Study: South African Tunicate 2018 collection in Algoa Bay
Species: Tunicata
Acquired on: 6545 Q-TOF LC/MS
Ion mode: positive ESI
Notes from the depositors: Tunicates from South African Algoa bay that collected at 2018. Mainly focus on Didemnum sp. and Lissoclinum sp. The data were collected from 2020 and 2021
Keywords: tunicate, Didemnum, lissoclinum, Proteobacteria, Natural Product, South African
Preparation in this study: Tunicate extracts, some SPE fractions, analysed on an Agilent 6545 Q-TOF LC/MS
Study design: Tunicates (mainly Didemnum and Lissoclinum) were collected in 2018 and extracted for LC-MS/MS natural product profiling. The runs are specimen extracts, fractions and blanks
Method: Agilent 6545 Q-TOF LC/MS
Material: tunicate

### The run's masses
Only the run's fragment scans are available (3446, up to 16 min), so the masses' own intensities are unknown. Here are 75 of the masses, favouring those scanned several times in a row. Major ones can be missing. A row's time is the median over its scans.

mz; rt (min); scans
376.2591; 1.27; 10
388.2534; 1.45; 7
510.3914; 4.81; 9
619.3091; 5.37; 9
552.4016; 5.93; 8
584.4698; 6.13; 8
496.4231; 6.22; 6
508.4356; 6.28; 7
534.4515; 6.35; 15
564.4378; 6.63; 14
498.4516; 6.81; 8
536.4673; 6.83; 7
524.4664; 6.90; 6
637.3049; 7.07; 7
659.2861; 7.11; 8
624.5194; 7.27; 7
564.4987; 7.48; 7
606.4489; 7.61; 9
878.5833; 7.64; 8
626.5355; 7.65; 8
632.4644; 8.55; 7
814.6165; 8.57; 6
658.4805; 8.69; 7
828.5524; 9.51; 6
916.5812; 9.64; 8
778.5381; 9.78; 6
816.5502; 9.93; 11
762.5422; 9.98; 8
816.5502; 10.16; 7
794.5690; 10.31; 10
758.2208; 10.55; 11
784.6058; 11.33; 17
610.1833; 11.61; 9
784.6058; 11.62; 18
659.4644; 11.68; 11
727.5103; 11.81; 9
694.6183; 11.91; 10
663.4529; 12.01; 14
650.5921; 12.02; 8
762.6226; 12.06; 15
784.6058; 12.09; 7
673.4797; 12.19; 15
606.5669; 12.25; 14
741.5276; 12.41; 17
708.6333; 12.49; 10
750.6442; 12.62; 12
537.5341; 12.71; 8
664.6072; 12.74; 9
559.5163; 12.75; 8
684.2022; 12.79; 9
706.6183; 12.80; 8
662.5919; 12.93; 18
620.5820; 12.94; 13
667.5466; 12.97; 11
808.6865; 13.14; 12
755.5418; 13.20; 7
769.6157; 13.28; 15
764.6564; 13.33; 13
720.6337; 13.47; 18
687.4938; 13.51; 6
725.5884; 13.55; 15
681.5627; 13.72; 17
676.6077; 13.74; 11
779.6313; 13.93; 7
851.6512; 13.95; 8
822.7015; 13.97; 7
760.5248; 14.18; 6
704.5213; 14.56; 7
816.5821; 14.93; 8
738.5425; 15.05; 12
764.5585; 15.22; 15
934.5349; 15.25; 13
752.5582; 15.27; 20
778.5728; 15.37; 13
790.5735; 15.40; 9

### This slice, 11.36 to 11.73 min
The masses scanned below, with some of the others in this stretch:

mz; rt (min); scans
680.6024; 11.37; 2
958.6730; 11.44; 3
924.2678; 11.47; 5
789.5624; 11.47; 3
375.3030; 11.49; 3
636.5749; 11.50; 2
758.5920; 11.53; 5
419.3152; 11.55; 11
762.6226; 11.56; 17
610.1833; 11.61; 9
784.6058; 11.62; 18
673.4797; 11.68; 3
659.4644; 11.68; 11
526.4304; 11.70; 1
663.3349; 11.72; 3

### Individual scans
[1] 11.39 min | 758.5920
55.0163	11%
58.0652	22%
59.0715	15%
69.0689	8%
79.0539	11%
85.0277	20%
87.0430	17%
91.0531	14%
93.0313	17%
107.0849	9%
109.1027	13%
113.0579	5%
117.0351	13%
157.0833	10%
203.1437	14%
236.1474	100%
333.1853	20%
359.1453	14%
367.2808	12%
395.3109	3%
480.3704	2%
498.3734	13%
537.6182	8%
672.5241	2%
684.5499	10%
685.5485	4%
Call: Best ion formula, uncertain: C44H81NNaO7+. Another ion of the same compound would help confirm this. Confidence 0.64.
Annotated peaks:
  55.0163 CH4NaO+
  58.0652 C3H8N+
  69.0689 C5H9+
  79.0539 C6H7+
  85.0277 C4H5O2+
  87.0430 C4H7O2+
  93.0313 C4H6NaO+
  107.0849 C8H11+
  113.0579 C4H10NaO2+
  157.0833 C6H14NaO3+
  203.1437 C14H19O+
  333.1853 C23H25O2+
  367.2808 C20H40NaO4+
  498.3734 C26H53NNaO6+
  684.5499 C41H75NNaO5+ loss of C3H6O2

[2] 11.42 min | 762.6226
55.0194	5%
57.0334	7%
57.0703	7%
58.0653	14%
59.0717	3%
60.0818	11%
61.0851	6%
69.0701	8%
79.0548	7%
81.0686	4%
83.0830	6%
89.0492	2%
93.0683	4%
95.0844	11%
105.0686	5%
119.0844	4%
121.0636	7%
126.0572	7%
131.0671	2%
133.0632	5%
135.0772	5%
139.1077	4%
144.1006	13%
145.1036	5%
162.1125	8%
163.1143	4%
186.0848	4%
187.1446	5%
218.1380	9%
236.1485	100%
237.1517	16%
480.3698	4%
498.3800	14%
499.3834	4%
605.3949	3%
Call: [M+H]+ of DGTS 36:3, C46H83NO7 (rule-based lipid annotation).
Annotated peaks:
  57.0334 C3H5O+
  57.0703 C4H9+
  58.0653 C3H8N+
  69.0701 C5H9+
  79.0548 C6H7+
  162.1125 C7H16NO3+
  218.1380 C10H20NO4+
  236.1485 C10H22NO5+
  498.3800 C28H52NO6+

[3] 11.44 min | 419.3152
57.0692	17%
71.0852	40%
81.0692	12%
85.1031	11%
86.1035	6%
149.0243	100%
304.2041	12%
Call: Low-mass fragments fit 81.0692 C6H9+, 71.0852 C5H11+, 57.0692 C4H9+. Formula: undetermined. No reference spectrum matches.

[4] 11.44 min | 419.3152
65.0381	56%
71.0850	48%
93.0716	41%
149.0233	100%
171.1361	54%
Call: Composition C26H43O4+; not identified further. Confidence 0.99. Class: Benzene and substituted derivatives.
Annotated peaks:
  65.0381 C5H5+
  71.0850 C5H11+
  149.0233 C8H5O3+
Candidates for C26H42O4 [M+H]+, with the chance of each:
  Octyl decyl phthalate, CCCCCCCCCCOC(=O)c1ccccc1C(=O)OCCCCCCCC (0.08)
  Diisononyl phthalate, CC(C)CCCCCCOC(=O)c1ccccc1C(=O)OCCCCCCC(C)C (0.06)
  CC(C)CCCCCCCCOC(=O)c1ccccc1C(=O)OCCCCC(C)C (0.04)
  other (0.82)

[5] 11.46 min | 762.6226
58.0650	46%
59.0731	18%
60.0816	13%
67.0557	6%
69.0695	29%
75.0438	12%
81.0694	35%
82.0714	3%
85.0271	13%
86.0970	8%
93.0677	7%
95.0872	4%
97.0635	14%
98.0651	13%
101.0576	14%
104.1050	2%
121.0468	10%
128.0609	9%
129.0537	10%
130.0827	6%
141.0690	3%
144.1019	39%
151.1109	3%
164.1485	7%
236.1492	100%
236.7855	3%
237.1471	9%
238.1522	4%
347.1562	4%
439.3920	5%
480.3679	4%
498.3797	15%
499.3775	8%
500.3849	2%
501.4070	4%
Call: DGTS 36:3, C46H83NO7, [M+H]+; DGTS or DGTA betaine lipid by its class-specific fragments.
Annotated peaks:
  58.0650 C3H8N+
  69.0695 C5H9+
  75.0438 C3H7O2+
  81.0694 C6H9+
  129.0537 C6H9O3+
  144.1019 C7H14NO2+
  236.1492 C10H22NO5+
  237.1471 C14H21O3+
  439.3920 C31H51O+
  498.3797 C28H52NO6+

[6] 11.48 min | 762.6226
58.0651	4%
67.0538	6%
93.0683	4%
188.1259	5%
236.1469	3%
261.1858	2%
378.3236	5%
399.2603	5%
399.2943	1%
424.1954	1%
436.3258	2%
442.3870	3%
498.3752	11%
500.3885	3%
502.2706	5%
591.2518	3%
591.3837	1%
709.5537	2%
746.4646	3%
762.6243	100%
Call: Low-mass fragments fit 67.0538 C5H7+, 58.0651 C3H8N+. Formula: undetermined. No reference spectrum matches.

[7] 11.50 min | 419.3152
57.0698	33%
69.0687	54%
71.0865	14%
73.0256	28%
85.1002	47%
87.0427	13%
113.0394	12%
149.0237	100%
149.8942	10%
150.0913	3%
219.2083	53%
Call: [M+H]+ of C26H42O4; best candidate, uncertain: Maxacalcitol, C=C1C(=CC=C2CCCC3(C)C2CCC3C(C)OCCC(C)(C)O)CC(O)CC1O. Confidence 0.64. Class: Benzene and substituted derivatives.
Annotated peaks:
  57.0698 C4H9+
  85.1002 C6H13+
  113.0394 C9H5+
  149.0237 C8H5O3+
Candidates for C26H42O4 [M+H]+, with the chance of each:
  Maxacalcitol, C=C1C(=CC=C2CCCC3(C)C2CCC3C(C)OCCC(C)(C)O)CC(O)CC1O (0.64)
  Octyl decyl phthalate, CCCCCCCCCCOC(=O)c1ccccc1C(=O)OCCCCCCCC (0.04)
  other (0.32)

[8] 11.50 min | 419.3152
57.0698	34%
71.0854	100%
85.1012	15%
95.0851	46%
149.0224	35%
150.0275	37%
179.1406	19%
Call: Low-mass fragments fit 95.0851 C7H11+, 85.1012 C6H13+, 71.0854 C5H11+, 57.0698 C4H9+. Formula: undetermined. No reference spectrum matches.

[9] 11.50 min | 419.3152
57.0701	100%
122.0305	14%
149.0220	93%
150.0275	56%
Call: Likely formula C26H42O4 ([M+H]+, ion C26H43O4+).

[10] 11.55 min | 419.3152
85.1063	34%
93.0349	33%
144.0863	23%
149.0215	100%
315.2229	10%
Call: Composition C26H43O4+; not identified further. A better scan would help confirm this. Some main peaks are unassigned, so the spectrum may be mixed.

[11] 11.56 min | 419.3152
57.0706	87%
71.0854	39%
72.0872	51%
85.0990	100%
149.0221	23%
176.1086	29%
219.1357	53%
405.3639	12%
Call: Composition C26H43O4+; not identified further. A better scan would help confirm this. Some main peaks are unassigned, so the spectrum may be mixed.

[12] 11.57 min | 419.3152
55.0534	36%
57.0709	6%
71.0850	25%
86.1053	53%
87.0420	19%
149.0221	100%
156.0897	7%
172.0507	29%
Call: Composition C26H43O4+; not identified further.

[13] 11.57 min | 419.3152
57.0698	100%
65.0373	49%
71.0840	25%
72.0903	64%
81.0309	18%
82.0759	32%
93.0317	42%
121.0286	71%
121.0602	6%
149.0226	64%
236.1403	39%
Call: Tentatively Diisononyl phthalate, CC(C)CCCCCCOC(=O)c1ccccc1C(=O)OCCCCCCC(C)C or a related isomer (C26H42O4, [M+H]+). Confidence 0.59. Class: Benzene and substituted derivatives. A better scan would help confirm this.
Annotated peaks:
  57.0698 C4H9+
  121.0286 C7H5O2+
  149.0226 C8H5O3+
  236.1403 C14H20O3+•
Candidates for C26H42O4 [M+H]+, with the chance of each:
  Diisononyl phthalate, CC(C)CCCCCCOC(=O)c1ccccc1C(=O)OCCCCCCC(C)C (0.14)
  Octyl decyl phthalate, CCCCCCCCCCOC(=O)c1ccccc1C(=O)OCCCCCCCC (0.03)
  other (0.83)

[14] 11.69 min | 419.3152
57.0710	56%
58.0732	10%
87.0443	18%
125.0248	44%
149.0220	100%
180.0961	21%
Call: Likely formula C26H42O4 ([M+H]+, ion C26H43O4+).

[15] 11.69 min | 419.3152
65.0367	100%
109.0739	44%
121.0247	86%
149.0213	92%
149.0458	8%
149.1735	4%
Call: Composition C26H43O4+; not identified further. A better scan would help confirm this. Some main peaks are unassigned, so the spectrum may be mixed.

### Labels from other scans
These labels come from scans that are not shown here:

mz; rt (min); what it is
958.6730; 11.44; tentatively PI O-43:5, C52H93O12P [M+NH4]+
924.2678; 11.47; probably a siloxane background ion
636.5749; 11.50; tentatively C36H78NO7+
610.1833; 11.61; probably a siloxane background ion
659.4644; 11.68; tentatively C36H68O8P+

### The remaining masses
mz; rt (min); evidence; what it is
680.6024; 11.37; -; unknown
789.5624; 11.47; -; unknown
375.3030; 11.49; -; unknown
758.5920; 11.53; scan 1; tentatively C44H81NNaO7+
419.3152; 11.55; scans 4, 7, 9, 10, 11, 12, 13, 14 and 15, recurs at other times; tentatively Maxacalcitol, C26H42O4 [M+H]+ (perhaps background, or a peak's tail)
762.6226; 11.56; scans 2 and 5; DGTS 36:3, C46H83NO7 [M+H]+
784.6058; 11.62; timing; probably [M+Na]+ of the molecule that gives 762.6226 (DGTS 36:3)
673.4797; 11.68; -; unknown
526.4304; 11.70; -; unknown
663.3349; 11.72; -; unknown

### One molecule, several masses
- At 11.56 min, 2 masses probably come from one molecule, DGTS 36:3 (C46H83NO7): 762.6226 [M+H]+ and 784.6058 [M+Na]+.